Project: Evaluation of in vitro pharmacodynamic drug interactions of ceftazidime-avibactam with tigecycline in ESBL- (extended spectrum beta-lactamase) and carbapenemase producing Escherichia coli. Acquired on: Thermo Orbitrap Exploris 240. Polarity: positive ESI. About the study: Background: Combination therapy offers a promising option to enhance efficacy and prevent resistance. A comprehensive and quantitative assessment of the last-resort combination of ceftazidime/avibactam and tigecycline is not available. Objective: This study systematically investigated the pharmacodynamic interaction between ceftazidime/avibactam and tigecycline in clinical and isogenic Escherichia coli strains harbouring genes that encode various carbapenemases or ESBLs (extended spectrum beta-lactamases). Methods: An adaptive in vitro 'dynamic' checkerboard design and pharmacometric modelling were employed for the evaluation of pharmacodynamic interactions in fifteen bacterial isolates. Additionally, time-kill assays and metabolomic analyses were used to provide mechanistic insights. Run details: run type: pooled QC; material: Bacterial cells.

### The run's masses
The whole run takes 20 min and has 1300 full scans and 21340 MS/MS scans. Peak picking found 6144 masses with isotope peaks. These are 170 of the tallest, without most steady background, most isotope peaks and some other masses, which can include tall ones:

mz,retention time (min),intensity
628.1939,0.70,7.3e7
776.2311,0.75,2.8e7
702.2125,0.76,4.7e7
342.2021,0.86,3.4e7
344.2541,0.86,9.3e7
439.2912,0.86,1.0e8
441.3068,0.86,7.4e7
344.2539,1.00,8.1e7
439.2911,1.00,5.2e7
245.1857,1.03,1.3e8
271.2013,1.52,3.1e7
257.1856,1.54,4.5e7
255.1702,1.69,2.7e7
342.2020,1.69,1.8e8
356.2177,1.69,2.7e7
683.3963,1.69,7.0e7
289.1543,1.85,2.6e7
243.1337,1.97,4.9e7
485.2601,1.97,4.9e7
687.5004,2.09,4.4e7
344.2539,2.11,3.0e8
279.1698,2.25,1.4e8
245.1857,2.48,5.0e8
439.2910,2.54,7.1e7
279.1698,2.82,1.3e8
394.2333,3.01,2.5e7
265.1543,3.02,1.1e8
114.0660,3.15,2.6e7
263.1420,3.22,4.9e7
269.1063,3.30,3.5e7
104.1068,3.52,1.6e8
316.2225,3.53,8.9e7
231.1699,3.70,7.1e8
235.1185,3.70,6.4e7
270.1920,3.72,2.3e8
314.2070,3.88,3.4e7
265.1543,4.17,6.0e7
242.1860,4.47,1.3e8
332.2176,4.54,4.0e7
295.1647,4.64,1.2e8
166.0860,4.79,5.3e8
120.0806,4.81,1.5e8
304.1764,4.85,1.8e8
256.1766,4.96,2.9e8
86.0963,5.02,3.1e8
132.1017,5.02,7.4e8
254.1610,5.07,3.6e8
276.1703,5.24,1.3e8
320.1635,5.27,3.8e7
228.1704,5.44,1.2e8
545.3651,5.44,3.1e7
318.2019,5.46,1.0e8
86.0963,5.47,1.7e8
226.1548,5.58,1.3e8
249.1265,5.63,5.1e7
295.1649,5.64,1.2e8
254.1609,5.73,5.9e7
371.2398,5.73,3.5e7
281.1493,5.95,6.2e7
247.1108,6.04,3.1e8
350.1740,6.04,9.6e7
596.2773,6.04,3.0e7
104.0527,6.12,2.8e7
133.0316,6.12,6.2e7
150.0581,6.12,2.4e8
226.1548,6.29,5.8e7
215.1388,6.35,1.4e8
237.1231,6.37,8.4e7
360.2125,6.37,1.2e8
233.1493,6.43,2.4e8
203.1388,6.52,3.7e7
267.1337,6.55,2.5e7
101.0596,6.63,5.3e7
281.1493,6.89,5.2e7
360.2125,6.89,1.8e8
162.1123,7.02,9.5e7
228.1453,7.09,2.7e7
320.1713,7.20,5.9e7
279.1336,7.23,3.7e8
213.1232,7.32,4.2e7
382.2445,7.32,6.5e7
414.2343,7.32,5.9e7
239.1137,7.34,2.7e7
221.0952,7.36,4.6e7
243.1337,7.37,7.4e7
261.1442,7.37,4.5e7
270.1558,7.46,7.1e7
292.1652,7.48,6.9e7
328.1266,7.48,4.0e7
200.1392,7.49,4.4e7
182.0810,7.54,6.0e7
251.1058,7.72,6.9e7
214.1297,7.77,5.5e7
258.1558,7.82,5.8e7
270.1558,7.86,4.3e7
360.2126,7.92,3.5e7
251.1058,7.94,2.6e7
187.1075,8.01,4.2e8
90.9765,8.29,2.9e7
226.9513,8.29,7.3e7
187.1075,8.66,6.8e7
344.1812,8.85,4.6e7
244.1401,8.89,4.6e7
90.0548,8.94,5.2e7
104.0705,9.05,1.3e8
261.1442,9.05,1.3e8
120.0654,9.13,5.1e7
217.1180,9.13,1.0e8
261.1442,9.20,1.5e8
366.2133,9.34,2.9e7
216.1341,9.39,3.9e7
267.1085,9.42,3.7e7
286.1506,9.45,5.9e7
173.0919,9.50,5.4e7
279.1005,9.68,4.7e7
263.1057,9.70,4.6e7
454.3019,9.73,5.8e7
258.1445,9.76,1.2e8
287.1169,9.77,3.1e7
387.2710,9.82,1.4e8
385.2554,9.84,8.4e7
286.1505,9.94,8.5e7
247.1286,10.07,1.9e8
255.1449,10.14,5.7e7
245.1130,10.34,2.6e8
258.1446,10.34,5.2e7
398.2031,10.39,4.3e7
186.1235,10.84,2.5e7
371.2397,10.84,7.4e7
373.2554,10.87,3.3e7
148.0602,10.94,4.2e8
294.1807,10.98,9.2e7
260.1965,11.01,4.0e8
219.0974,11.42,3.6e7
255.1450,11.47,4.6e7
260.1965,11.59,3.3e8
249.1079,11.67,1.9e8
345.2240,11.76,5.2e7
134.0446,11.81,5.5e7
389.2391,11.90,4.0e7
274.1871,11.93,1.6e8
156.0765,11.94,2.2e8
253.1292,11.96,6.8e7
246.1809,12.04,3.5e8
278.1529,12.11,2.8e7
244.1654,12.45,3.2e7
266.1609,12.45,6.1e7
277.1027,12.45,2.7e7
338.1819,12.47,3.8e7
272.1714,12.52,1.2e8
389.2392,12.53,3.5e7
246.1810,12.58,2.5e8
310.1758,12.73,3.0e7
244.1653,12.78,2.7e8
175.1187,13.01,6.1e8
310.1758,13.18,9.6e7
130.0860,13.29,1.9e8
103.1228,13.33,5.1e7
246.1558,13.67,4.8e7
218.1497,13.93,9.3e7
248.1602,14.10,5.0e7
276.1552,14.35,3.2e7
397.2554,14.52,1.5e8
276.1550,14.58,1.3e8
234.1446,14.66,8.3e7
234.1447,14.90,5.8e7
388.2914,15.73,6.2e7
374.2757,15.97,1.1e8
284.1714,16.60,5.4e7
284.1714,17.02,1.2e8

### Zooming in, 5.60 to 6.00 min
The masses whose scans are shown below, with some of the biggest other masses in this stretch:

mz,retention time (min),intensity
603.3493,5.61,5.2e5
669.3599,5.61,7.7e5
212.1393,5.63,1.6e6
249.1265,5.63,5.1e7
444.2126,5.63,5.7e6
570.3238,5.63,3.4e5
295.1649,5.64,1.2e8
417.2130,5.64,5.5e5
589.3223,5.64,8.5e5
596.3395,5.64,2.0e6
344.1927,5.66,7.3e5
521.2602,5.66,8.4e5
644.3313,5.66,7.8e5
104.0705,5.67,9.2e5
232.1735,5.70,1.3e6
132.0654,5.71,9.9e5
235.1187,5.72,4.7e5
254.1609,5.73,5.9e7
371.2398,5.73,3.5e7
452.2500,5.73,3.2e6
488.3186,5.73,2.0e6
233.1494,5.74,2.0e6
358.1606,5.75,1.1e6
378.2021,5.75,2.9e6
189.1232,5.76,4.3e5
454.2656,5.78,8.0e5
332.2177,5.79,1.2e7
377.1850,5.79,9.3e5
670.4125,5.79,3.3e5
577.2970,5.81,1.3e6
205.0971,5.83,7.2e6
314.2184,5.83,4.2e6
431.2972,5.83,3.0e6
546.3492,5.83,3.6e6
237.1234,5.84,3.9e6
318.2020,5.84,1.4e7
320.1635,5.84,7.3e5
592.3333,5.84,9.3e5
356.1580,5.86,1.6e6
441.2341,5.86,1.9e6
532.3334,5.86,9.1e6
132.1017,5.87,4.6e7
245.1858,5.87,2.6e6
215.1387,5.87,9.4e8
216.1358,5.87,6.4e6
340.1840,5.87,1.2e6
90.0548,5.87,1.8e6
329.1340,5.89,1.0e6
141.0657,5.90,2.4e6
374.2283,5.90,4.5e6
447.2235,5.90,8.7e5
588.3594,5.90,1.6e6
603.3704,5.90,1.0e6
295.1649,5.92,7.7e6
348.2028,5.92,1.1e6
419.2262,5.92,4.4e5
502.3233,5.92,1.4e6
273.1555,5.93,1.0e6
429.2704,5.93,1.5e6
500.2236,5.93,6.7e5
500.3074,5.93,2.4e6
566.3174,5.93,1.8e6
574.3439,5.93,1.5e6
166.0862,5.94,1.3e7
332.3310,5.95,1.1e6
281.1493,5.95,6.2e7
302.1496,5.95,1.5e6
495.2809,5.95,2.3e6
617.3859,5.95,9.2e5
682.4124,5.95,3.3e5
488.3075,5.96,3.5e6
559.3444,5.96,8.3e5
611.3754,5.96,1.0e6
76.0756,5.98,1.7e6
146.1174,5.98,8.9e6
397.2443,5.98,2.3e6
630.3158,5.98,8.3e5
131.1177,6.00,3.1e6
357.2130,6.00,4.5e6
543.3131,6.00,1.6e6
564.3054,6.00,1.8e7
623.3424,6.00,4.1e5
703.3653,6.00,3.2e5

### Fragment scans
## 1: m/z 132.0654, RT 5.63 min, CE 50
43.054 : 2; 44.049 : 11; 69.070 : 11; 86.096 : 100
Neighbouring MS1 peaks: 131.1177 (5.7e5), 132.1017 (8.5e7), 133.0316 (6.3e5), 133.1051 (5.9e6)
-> The ion is C5H10NO3+. Much of the strong signal is not assigned to this ion. The spectrum may be mixed.

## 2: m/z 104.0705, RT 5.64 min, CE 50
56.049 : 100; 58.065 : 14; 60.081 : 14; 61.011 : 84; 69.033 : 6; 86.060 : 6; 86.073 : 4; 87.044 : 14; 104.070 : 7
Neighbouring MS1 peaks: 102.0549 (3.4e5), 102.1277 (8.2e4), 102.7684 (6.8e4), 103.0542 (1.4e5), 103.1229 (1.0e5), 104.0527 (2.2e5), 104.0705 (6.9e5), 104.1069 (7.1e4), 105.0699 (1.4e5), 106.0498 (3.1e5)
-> Likely formula C4H9NO2 ([M+H]+, ion C4H10NO2+). Confidence 0.86.
Candidates for C4H9NO2 [M+H]+, with the chance of each: (3-aminooxetan-3-yl)methanol, NC1(CO)COC1 (0.11); not listed (0.89)
Annotated peaks: 56.049 = C3H6N+ (CH4O2 lost); 58.065 = C3H8N+ (CH2O2 lost); 60.081 = C3H10N+ (CO2 lost); 69.033 = C4H5O+ (H2O + NH3 lost); 86.060 = C4H8NO+ (H2O lost); 87.044 = C4H7O2+ (NH3 lost); 104.070 = precursor

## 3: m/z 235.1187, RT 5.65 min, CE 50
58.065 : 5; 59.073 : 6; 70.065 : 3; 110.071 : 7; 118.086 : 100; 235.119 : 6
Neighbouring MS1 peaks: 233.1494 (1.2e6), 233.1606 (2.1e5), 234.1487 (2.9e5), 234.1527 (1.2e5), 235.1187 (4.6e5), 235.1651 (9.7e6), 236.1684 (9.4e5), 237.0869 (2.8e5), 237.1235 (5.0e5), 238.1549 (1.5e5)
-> [M+H]+ of C11H14N4O2, probably Cyclo(his-pro), O=C1C(Cc2cnc[nH]2)N=C(O)C2CCCN12. Confidence 0.71. Likely class: Carboxylic acids and derivatives. This scan alone may not settle the call. The spectrum may be mixed.
Candidates for C11H14N4O2 [M+H]+, with the chance of each: Cyclo(his-pro), O=C1C(Cc2cnc[nH]2)N=C(O)C2CCCN12 (0.71); not listed (0.29)
Annotated peaks: 58.065 = C3H8N+ (C8H7N3O2 lost); 110.071 = C5H8N3+ histidine immonium; 118.086 = C5H12NO2+ (C6H3N3 lost); 235.119 = precursor

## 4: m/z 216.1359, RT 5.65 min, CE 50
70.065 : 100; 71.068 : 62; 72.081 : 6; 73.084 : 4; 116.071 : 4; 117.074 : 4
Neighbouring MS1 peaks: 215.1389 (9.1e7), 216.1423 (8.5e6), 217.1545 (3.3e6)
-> Fragments with one fitting formula: 72.081 C4H10N+, 70.065 C4H8N+. The spectrum may be mixed.

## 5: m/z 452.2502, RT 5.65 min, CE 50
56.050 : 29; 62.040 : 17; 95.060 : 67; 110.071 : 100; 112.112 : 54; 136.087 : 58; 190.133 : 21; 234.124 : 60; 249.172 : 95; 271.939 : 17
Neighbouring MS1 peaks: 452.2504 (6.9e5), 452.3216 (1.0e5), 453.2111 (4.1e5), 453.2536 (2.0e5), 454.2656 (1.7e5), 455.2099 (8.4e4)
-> Best ion formula, uncertain: C21H34N5O6+. This scan alone may not settle the call. Confidence 0.77.
Annotated peaks: 56.050 = C3H6N+; 95.060 = C5H7N2+; 110.071 = C5H8N3+; 112.112 = C7H14N+; 136.087 = C7H10N3+; 190.133 = C11H16N3+; 234.124 = C12H16N3O2+; 249.172 = C15H23NO2+•

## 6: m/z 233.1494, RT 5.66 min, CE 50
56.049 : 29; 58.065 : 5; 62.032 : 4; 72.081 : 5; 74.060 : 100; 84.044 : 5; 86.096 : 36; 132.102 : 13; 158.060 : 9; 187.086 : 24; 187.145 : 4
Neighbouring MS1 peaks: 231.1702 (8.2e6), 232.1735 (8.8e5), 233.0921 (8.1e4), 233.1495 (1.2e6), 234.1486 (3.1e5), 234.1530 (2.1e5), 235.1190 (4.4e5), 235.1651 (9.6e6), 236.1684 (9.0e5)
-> Likely formula C10H20N2O4 ([M+H]+, ion C10H21N2O4+). Confidence 0.97. Likely class: Carboxylic acids and derivatives.
Annotated peaks: 56.049 = C3H6N+ (C7H15NO4 lost); 58.065 = C3H8N+ (C7H13NO4 lost); 72.081 = C4H10N+ (C6H11NO4 lost); 74.060 = C3H8NO+ (C7H13NO3 lost); 84.044 = C4H6NO+ (C6H15NO3 lost); 86.096 = C5H12N+ (C5H9NO4 lost); 132.102 = C6H14NO2+ (C4H7NO2 lost); 187.145 = C9H19N2O2+ (CH2O2 lost)

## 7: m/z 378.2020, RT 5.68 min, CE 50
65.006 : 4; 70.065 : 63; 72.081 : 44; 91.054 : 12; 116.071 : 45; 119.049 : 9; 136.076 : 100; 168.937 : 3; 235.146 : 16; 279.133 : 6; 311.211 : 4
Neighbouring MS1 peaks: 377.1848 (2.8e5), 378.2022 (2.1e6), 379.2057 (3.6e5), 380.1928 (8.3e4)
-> Tentatively Val-Tyr-Pro, CC(C)C(N)C(=O)NC(Cc1ccc(O)cc1)C(=O)N1CCCC1C(=O)O or a related isomer (C19H27N3O5, [M+H]+). Confidence 0.51.
Annotated peaks: 70.065 = C4H8N+; 72.081 = C4H10N+; 91.054 = C7H7+; 116.071 = C5H10NO2+; 119.049 = C8H7O+; 136.076 = C8H10NO+; 279.133 = C14H19N2O4+ (C5H9NO lost)

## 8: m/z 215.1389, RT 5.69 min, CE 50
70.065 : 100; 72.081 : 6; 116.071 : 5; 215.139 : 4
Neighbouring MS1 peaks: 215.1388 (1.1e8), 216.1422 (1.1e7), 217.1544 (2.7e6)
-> [M+H]+ of C10H18N2O3; probably H-Pro-Val-OH, CC(C)C(NC(=O)C1CCCN1)C(=O)O or a near isomer. Confidence 0.78. Likely class: Carboxylic acids and derivatives.
Annotated peaks: 70.065 = C4H8N+ (C6H11NO3 lost); 72.081 = C4H10N+ (C6H9NO3 lost); 116.071 = C5H10NO2+ (C5H9NO lost); 215.139 = precursor

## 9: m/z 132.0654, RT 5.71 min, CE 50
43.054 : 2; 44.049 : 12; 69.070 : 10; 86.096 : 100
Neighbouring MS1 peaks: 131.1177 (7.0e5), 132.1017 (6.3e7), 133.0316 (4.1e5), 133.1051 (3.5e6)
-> The ion is C5H10NO3+. Much of the strong signal is not assigned to this ion. The spectrum may be mixed.

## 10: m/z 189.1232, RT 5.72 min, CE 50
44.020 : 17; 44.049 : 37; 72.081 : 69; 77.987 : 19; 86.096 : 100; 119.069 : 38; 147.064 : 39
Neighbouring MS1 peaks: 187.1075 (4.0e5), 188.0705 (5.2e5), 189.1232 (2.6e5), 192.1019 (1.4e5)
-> Likely formula C8H16N2O3 ([M+H]+, ion C8H17N2O3+). Confidence 0.78. Likely class: Carboxylic acids and derivatives.
Annotated peaks: 44.049 = C2H6N+ (C6H11NO3 lost); 72.081 = C4H10N+ (C4H7NO3 lost); 86.096 = C5H12N+ (C3H5NO3 lost)

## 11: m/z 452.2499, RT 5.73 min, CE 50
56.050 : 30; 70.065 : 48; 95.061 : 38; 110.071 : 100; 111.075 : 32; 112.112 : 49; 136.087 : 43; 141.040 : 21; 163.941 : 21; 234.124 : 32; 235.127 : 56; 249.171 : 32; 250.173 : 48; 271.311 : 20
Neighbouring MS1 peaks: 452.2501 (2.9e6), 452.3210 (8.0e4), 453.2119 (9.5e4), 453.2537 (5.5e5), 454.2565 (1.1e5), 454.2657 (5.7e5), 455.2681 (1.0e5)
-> Best ion formula, uncertain: C21H34N5O6+. This scan alone may not settle the call. Confidence 0.77.
Annotated peaks: 56.050 = C3H6N+; 70.065 = C4H8N+; 95.061 = C5H7N2+; 110.071 = C5H8N3+; 112.112 = C7H14N+; 136.087 = C7H10N3+; 234.124 = C12H16N3O2+; 249.171 = C13H21N4O+

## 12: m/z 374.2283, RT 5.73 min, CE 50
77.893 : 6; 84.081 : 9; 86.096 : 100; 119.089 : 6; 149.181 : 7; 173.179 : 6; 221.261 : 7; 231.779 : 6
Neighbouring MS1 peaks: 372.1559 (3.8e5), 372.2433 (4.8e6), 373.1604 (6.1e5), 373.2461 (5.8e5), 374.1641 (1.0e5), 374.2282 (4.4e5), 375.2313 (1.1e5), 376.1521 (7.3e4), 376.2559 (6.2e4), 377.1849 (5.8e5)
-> Likely formula C17H31N3O6 ([M+H]+, ion C17H32N3O6+). This scan alone may not settle the call. Confidence 0.93.
Candidates for C17H31N3O6 [M+H]+, with the chance of each: Ile-Ile-Glu, CCC(C)C(N)C(=O)NC(C(=O)NC(CCC(=O)O)C(=O)O)C(C)CC (0.18); Ile-Leu-Glu, CCC(C)C(N)C(=O)NC(CC(C)C)C(=O)NC(CCC(=O)O)C(=O)O (0.03); not listed (0.79)
Annotated peaks: 84.081 = C5H10N+; 86.096 = C5H12N+

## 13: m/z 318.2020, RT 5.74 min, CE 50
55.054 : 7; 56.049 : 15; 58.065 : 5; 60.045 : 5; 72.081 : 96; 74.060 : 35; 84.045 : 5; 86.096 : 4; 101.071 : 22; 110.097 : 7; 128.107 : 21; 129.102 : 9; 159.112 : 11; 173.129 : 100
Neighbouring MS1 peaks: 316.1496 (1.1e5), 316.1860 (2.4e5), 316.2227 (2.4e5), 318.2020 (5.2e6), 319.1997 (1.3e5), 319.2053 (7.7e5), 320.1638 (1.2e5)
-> Tentatively Thr-Val-Val, CC(C)C(NC(=O)C(NC(=O)C(N)C(C)O)C(C)C)C(=O)O or a related isomer (C14H27N3O5, [M+H]+). Confidence 0.59.
Annotated peaks: 55.054 = C4H7+; 56.049 = C3H6N+; 58.065 = C3H8N+; 60.045 = C2H6NO+; 72.081 = C4H10N+; 74.060 = C3H8NO+; 84.045 = C4H6NO+; 86.096 = C5H12N+; 101.071 = C4H9N2O+; 110.097 = C7H12N+; 128.107 = C7H14NO+ (C7H14N2O4 lost); 129.102 = C6H13N2O+ (C8H15NO4 lost); 159.112 = C7H15N2O2+ (C7H13NO3 lost); 173.129 = C8H17N2O2+ (C6H11NO3 lost)

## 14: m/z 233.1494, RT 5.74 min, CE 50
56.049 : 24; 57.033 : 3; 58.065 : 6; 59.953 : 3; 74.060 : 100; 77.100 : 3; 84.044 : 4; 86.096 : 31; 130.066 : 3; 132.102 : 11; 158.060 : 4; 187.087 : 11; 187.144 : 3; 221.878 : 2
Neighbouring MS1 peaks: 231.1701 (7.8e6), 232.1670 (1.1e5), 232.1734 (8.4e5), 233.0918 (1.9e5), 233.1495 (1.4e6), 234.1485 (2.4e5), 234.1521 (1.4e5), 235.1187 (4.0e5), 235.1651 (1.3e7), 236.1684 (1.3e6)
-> Likely formula C10H20N2O4 ([M+H]+, ion C10H21N2O4+). Confidence 0.98. Likely class: Carboxylic acids and derivatives.
Annotated peaks: 56.049 = C3H6N+ (C7H15NO4 lost); 58.065 = C3H8N+ (C7H13NO4 lost); 74.060 = C3H8NO+ (C7H13NO3 lost); 86.096 = C5H12N+ (C5H9NO4 lost); 132.102 = C6H14NO2+ (C4H7NO2 lost)

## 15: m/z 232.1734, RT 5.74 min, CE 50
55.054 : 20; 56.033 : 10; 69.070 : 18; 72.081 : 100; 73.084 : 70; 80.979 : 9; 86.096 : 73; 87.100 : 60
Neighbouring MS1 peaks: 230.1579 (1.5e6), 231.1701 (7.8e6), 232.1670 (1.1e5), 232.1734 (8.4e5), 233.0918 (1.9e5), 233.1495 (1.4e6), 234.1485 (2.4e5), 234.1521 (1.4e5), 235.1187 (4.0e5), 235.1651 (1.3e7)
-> Tentatively ValylIsoleucine, CCC(C)C(NC(=O)C(N)C(C)C)C(=O)O or a related isomer (C11H22N2O3, [M+H]+). Confidence 0.51. Likely class: Carboxylic acids and derivatives. What was isolated is the M+1 isotope of that ion.

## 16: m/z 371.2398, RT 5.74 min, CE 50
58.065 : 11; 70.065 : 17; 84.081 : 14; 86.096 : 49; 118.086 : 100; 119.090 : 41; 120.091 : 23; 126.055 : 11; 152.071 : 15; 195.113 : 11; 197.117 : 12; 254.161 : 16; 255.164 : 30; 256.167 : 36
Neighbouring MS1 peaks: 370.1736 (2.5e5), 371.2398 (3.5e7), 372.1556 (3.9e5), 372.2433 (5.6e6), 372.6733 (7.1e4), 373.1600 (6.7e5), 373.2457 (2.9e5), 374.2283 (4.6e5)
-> Fragments with one fitting formula: 126.055 C6H8NO2+, 118.086 C5H12NO2+, 86.096 C5H12N+, 84.081 C5H10N+, 70.065 C4H8N+, 58.065 C3H8N+.

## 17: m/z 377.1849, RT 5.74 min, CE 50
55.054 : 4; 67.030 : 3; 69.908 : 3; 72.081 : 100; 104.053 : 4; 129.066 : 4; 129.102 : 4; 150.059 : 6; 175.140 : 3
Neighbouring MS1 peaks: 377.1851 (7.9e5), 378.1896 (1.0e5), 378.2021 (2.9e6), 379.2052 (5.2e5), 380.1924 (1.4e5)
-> Likely formula C15H28N4O5S ([M+H]+, ion C15H29N4O5S+). Confidence 1.00. Likely class: Polypeptides.
Annotated peaks: 55.054 = C4H7+; 72.081 = C4H10N+; 104.053 = C4H10NS+; 129.066 = C5H9N2O2+; 150.059 = C5H12NO2S+

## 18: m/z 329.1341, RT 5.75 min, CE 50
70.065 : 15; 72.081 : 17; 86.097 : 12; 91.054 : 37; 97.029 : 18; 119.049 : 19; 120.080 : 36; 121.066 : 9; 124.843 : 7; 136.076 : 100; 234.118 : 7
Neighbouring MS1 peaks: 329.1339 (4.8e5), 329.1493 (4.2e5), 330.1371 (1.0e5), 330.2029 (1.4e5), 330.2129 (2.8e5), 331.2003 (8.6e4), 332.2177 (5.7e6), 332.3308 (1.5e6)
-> Candidate ion formulas, none certain: C14H21N2O7+ 0.89. The first would be C14H20N2O7 as [M+H]+. Under C14H21N2O7+: peaks explained: 136.076 C8H10NO+, 121.066 C8H9O+, 120.080 C8H10N+, 119.049 C8H7O+, 97.029 C5H5O2+, 91.054 C7H7+, 86.097 C5H12N+, 72.081 C4H10N+, 70.065 C4H8N+.

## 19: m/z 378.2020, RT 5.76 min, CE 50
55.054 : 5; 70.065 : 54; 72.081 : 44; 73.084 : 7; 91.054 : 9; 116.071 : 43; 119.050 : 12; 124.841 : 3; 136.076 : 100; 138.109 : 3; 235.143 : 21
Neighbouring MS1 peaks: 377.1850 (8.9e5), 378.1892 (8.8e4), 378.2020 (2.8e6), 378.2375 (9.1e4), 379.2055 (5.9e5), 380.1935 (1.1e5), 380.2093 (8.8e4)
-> Likely formula C19H27N3O5 ([M+H]+, ion C19H28N3O5+). Confidence 0.97.
Candidates for C19H27N3O5 [M+H]+, with the chance of each: Val-Tyr-Pro, CC(C)C(N)C(=O)NC(Cc1ccc(O)cc1)C(=O)N1CCCC1C(=O)O (0.27); Tyr-Val-Pro, CC(C)C(NC(=O)C(N)Cc1ccc(O)cc1)C(=O)N1CCCC1C(=O)O (0.20); not listed (0.53)
Annotated peaks: 55.054 = C4H7+; 70.065 = C4H8N+; 72.081 = C4H10N+; 91.054 = C7H7+; 116.071 = C5H10NO2+; 119.050 = C8H7O+; 136.076 = C8H10NO+; 235.143 = C13H19N2O2+ (C6H9NO3 lost)

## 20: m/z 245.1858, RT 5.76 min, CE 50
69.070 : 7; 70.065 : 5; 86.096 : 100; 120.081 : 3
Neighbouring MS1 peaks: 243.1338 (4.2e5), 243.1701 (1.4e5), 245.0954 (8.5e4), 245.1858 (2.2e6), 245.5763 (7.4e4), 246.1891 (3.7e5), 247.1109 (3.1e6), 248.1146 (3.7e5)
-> Tentatively H-Leu-Ile-OH, CCC(C)C(NC(=O)C(N)CC(C)C)C(=O)O or a related isomer (C12H24N2O3, [M+H]+). Confidence 0.58. Likely class: Carboxylic acids and derivatives.
Annotated peaks: 69.070 = C5H9+ (C7H16N2O3 lost); 70.065 = C4H8N+ (C8H17NO3 lost); 86.096 = C5H12N+ (C7H13NO3 lost)

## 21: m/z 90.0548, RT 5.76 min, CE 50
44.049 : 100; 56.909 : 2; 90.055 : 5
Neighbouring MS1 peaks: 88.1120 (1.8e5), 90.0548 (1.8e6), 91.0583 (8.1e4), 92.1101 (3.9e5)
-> Likely formula C3H7NO2 ([M+H]+, ion C3H8NO2+). This scan alone may not settle the call. Confidence 0.71.
Candidates for C3H7NO2 [M+H]+, with the chance of each: Alanine, CC(N)C(=O)O (0.31); Sarcosine, CNCC(=O)O (0.05); beta-Alanine, NCCC(=O)O (0.04); not listed (0.60)
Annotated peaks: 44.049 = C2H6N+ (CH2O2 lost); 90.055 = precursor

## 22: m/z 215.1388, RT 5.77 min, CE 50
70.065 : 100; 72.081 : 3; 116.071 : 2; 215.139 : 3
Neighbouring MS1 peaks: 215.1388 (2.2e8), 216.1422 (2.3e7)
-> [M+H]+ of C10H18N2O3; probably H-Pro-Val-OH, CC(C)C(NC(=O)C1CCCN1)C(=O)O or a near isomer. Confidence 0.78. Likely class: Carboxylic acids and derivatives.
Annotated peaks: 70.065 = C4H8N+ (C6H11NO3 lost); 215.139 = precursor

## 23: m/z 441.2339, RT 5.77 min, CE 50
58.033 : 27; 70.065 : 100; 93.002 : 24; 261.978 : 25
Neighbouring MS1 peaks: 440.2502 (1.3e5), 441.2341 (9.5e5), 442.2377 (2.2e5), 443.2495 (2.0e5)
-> Likely formula C20H32N4O7 ([M+H]+, ion C20H33N4O7+). This scan alone may not settle the call. Confidence 0.93.
Annotated peaks: 70.065 = C4H8N+

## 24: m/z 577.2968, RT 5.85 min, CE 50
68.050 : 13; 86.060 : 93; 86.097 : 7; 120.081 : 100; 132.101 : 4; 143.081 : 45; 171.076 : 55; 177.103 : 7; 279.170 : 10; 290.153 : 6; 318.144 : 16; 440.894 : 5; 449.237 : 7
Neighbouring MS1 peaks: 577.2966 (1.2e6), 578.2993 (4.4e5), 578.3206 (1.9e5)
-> Likely formula C27H40N6O8 ([M+H]+, ion C27H41N6O8+). Confidence 0.99. Likely class: Carboxylic acids and derivatives.
Annotated peaks: 68.050 = C4H6N+; 86.060 = C4H8NO+; 86.097 = C5H12N+; 120.081 = C8H10N+; 132.101 = C6H14NO2+; 143.081 = C6H11N2O2+; 171.076 = C7H11N2O3+; 177.103 = C10H13N2O+; 279.170 = C15H23N2O3+; 318.144 = C16H20N3O4+

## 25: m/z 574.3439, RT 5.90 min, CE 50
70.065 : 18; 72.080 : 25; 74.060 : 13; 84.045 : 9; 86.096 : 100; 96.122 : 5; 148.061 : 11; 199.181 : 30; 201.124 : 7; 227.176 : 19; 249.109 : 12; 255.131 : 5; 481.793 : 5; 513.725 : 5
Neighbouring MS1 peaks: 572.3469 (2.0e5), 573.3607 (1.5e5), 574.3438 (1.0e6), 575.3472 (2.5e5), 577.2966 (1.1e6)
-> Likely formula C26H47N5O9 ([M+H]+, ion C26H48N5O9+). Confidence 0.98.
Annotated peaks: 70.065 = C4H8N+; 72.080 = C4H10N+; 74.060 = C3H8NO+; 84.045 = C4H6NO+; 86.096 = C5H12N+; 148.061 = C5H10NO4+; 199.181 = C11H23N2O+; 201.124 = C9H17N2O3+; 227.176 = C12H23N2O2+; 249.109 = C9H17N2O6+

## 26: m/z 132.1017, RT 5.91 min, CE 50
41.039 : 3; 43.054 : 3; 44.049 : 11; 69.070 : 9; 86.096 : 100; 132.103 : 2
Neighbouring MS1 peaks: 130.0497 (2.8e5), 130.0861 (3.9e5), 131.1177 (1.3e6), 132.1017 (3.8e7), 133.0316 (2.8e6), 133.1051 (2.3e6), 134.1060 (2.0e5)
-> Formula C6H13NO2, ion [M+H]+. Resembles Leucine (CC(C)CC(N)C(=O)O) but not peak for peak; possibly an isomer. Alternative with the same formula: Norleucine (CCCCC(N)C(=O)O).
Annotated peaks: 41.039 = C3H5+ (C3H9NO2 lost); 43.054 = C3H7+ (C3H7NO2 lost); 44.049 = C2H6N+ (C4H8O2 lost); 69.070 = C5H9+ (CH5NO2 lost); 86.096 = C5H12N+ (CH2O2 lost); 132.103 = precursor

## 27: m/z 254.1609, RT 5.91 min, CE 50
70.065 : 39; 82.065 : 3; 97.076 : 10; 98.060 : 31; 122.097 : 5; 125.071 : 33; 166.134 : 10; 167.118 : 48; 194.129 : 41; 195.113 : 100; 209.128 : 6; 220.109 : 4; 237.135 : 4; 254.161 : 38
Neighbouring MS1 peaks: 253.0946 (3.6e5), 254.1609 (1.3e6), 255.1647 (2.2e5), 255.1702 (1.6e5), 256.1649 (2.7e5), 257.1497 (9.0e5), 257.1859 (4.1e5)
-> The ion is C11H20N5O2+. Confidence 1.00.
Annotated peaks: 70.065 = C4H8N+ (C7H12N4O2 lost); 97.076 = C5H9N2+ (C6H11N3O2 lost); 98.060 = C5H8NO+ (C6H12N4O lost); 122.097 = C8H12N+ (C3H8N4O2 lost); 125.071 = C6H9N2O+ (C5H11N3O lost); 166.134 = C9H16N3+ (C2H4N2O2 lost); 167.118 = C9H15N2O+ (C2H5N3O lost); 194.129 = C10H16N3O+ (CH4N2O lost); 195.113 = C10H15N2O2+ (CH5N3 lost); 237.135 = C11H17N4O2+ (NH3 lost); 254.161 = precursor

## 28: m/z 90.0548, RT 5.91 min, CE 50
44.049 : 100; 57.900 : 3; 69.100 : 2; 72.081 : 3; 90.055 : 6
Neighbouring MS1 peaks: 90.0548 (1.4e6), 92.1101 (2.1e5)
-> The ion is C3H8NO2+. May be an in-source fragment. Confidence 1.00.
Annotated peaks: 44.049 = C2H6N+ (CH2O2 lost); 90.055 = precursor

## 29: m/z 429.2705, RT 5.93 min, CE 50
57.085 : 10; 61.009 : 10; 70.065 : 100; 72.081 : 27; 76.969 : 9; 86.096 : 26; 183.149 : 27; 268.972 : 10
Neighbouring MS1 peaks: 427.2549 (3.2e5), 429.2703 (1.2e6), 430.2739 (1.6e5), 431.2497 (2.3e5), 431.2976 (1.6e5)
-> Likely formula C20H36N4O6 ([M+H]+, ion C20H37N4O6+). Confidence 0.96. Likely class: Polypeptides.
Candidates for C20H36N4O6 [M+H]+, with the chance of each: CCC(C)C(NC(=O)C1CCCN1C(=O)C(N)C(C)C)C(=O)NC(C(=O)O)C(C)O (in silico) (0.08); CC(C)CC(NC(=O)C1CCCN1C(=O)C(N)C(C)C)C(=O)NC(C(=O)O)C(C)O (in silico) (0.04); not listed (0.88)
Annotated peaks: 70.065 = C4H8N+; 72.081 = C4H10N+; 86.096 = C5H12N+; 183.149 = C10H19N2O+

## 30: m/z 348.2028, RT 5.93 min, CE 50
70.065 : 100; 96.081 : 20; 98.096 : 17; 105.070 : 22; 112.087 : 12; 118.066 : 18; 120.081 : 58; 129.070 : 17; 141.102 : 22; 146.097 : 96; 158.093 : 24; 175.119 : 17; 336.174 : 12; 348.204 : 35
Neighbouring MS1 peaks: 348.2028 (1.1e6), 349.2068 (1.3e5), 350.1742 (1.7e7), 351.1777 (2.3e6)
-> The ion is C17H26N5O3+. Confidence 0.99. Likely class: Carboxylic acids and derivatives.
Annotated peaks: 70.065 = C4H8N+; 96.081 = C6H10N+; 98.096 = C6H12N+; 105.070 = C8H9+; 112.087 = C5H10N3+; 118.066 = C8H8N+; 120.081 = C8H10N+; 129.070 = C10H9+; 141.102 = C7H13N2O+; 146.097 = C10H12N+; 158.093 = C6H12N3O2+ (C11H14N2O lost); 175.119 = C6H15N4O2+ (C11H11NO lost); 348.204 = precursor

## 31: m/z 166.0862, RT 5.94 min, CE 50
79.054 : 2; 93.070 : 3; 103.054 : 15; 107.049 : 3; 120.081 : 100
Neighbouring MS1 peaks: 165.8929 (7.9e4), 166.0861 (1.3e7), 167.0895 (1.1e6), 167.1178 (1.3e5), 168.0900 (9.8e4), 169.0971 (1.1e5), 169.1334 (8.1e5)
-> [M+H]+, C9H11NO2, NC(Cc1ccccc1)C(=O)O, Phenylalanine [level 2]. (Carboxylic acids and derivatives).
Annotated peaks: 79.054 = C6H7+ (C3H5NO2 lost); 93.070 = C7H9+ (C2H3NO2 lost); 103.054 = C8H7+ (CH5NO2 lost); 107.049 = C7H7O+ (C2H5NO lost); 120.081 = C8H10N+ (CH2O2 lost)

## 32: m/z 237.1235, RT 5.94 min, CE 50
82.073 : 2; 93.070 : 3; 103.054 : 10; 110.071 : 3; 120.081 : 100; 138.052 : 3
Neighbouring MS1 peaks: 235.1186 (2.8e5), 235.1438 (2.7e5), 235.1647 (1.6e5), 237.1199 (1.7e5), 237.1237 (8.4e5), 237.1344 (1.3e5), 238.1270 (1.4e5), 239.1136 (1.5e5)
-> Likely formula C12H16N2O3 ([M+H]+, ion C12H17N2O3+). Confidence 1.00. Likely class: Carboxylic acids and derivatives.
Annotated peaks: 103.054 = C8H7+ (C4H10N2O3 lost); 120.081 = C8H10N+ (C4H7NO3 lost)

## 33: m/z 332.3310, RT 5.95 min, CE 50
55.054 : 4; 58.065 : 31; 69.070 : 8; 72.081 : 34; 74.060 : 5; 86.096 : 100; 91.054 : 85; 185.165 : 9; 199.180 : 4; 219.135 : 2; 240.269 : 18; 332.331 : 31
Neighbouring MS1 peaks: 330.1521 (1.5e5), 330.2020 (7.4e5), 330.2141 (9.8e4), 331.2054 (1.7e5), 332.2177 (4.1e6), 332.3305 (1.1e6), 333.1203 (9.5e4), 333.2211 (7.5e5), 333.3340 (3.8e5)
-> Likely formula C23H42N ([M]+, ion C23H42N+). Confidence 0.98. Likely class: Benzene and substituted derivatives.
Candidates for C23H42N [M]+, with the chance of each: benzyl-dodecyl-diethylazanium, CCCCCCCCCCCC[N+](CC)(CC)Cc1ccccc1 (0.17); Benzyl-dimethyl-tetradecylammonium, CCCCCCCCCCCCCC[N+](C)(C)Cc1ccccc1 (0.07); not listed (0.76)
Annotated peaks: 55.054 = C4H7+; 58.065 = C3H8N+; 69.070 = C5H9+; 72.081 = C4H10N+; 86.096 = C5H12N+; 91.054 = C7H7+; 240.269 = C16H34N+ (C7H8 lost); 332.331 = precursor

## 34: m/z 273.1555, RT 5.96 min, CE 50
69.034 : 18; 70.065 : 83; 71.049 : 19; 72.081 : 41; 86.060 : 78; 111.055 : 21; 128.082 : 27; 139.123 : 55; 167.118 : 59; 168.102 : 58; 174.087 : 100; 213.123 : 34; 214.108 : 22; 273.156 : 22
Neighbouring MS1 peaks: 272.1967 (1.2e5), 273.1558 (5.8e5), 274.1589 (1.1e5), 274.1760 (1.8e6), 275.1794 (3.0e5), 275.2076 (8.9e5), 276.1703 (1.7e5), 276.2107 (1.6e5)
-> Likely formula C11H20N4O4 ([M+H]+, ion C11H21N4O4+). Confidence 0.98. Likely class: Carboxylic acids and derivatives.
Annotated peaks: 69.034 = C4H5O+; 70.065 = C4H8N+; 71.049 = C4H7O+; 72.081 = C4H10N+; 86.060 = C4H8NO+ (C7H13N3O3 lost); 111.055 = C5H7N2O+ (C6H14N2O3 lost); 128.082 = C5H10N3O+ (C6H11NO3 lost); 139.123 = C8H15N2+ (C3H6N2O4 lost); 167.118 = C9H15N2O+ (C2H6N2O3 lost); 168.102 = C9H14NO2+ (C2H7N3O2 lost); 174.087 = C6H12N3O3+ (C5H9NO lost); 213.123 = C10H17N2O3+ (CH4N2O lost); 214.108 = C10H16NO4+ (CH5N3 lost); 273.156 = precursor

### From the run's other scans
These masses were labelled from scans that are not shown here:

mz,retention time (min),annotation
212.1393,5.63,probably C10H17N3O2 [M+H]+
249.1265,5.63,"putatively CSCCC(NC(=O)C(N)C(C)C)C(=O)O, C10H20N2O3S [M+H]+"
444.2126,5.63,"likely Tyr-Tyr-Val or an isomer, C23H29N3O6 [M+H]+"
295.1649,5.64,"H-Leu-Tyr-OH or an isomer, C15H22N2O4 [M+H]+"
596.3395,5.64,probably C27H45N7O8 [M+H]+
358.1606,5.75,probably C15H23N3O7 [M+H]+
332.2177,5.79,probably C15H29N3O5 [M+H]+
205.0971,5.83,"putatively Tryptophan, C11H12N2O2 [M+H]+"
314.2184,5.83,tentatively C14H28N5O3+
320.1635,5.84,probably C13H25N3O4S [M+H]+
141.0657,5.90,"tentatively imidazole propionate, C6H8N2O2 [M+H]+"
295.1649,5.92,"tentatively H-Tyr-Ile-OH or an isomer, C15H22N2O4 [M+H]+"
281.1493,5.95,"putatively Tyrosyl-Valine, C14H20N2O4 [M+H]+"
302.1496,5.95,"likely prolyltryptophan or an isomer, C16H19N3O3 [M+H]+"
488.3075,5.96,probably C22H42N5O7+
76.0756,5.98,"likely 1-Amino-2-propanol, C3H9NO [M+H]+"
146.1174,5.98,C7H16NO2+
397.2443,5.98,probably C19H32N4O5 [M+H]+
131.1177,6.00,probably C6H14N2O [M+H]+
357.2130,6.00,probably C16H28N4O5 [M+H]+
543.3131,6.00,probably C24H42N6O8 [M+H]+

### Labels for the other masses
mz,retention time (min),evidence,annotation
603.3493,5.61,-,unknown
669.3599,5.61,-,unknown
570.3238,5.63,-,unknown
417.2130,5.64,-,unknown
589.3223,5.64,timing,probably [2M+H]+ of the molecule that gives 295.1649 (H-Leu-Tyr-OH or an isomer)
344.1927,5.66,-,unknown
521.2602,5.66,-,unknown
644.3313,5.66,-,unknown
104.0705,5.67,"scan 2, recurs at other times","probably C4H9NO2 [M+H]+ (perhaps background, or a peak's tail)"
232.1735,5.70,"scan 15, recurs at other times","perhaps an isotope peak of C11H23N2O3+ (perhaps background, or a peak's tail)"
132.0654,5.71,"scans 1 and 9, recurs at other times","probably C5H10NO3+ (the spectrum may be mixed) (perhaps background, or a peak's tail)"
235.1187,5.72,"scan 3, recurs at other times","likely Cyclo(his-pro), C11H14N4O2 [M+H]+ (the spectrum may be mixed) (perhaps background, or a peak's tail)"
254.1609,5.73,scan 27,C11H20N5O2+
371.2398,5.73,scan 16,unknown
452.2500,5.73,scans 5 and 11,tentatively C21H34N5O6+
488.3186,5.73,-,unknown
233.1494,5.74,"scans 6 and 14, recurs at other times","probably C10H20N2O4 [M+H]+ (perhaps background, or a peak's tail)"
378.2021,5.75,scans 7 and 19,"tentatively Val-Tyr-Pro or an isomer, C19H27N3O5 [M+H]+"
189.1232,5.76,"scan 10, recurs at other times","probably C8H16N2O3 [M+H]+ (perhaps background, or a peak's tail)"
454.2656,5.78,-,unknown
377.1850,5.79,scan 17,probably C15H28N4O5S [M+H]+
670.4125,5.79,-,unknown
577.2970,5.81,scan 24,probably C27H40N6O8 [M+H]+
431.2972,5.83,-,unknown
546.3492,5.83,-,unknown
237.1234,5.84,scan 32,probably C12H16N2O3 [M+H]+
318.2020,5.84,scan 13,"tentatively Thr-Val-Val or an isomer, C14H27N3O5 [M+H]+"
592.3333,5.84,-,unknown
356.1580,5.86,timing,probably [M+K]+ of the molecule that gives 318.2020 (tentatively Thr-Val-Val or an isomer)
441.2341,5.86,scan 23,probably C20H32N4O7 [M+H]+
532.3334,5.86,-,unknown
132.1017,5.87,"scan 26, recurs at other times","tentatively Leucine or an isomer, C6H13NO2 [M+H]+ (perhaps background, or a peak's tail)"
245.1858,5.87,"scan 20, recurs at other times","tentatively H-Leu-Ile-OH or an isomer, C12H24N2O3 [M+H]+ (perhaps background, or a peak's tail)"
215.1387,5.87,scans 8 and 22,"likely H-Pro-Val-OH or an isomer, C10H18N2O3 [M+H]+"
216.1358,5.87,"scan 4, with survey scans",probably an isotope peak of 215.1387
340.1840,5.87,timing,probably [M+Na]+ of the molecule that gives 318.2020 (tentatively Thr-Val-Val or an isomer)
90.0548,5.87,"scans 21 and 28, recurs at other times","probably C3H7NO2 [M+H]+ (perhaps background, or a peak's tail)"
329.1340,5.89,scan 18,unknown
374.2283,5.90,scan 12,probably C17H31N3O6 [M+H]+
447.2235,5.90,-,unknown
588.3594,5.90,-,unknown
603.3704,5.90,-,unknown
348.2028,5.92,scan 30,C17H26N5O3+
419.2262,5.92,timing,probably [M+Na]+ of the molecule that gives 397.2443 (C19H32N4O5)
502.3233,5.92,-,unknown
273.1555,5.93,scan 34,probably C11H20N4O4 [M+H]+
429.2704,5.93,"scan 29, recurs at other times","probably C20H36N4O6 [M+H]+ (perhaps background, or a peak's tail)"
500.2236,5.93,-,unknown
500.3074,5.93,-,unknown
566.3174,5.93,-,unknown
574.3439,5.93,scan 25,probably C26H47N5O9 [M+H]+
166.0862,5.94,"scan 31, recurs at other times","putatively Phenylalanine, C9H11NO2 [M+H]+ (perhaps background, or a peak's tail)"
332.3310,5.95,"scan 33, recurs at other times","probably C23H42N [M]+ (perhaps background, or a peak's tail)"
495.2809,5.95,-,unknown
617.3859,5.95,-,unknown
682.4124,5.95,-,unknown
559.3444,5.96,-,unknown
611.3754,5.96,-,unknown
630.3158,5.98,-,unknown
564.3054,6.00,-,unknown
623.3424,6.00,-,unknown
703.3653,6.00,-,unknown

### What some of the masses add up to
- At 5.64 min, 2 masses probably come from one molecule, H-Leu-Tyr-OH or an isomer (C15H22N2O4): 295.1649 [M+H]+ and 589.3223 [2M+H]+.
- At 5.84 min, 3 masses probably come from one molecule, tentatively Thr-Val-Val or an isomer (C14H27N3O5): 318.2020 [M+H]+, 340.1840 [M+Na]+ and 356.1580 [M+K]+.
- At 5.98 min, 2 masses probably come from one molecule, C19H32N4O5: 397.2443 [M+H]+ and 419.2262 [M+Na]+.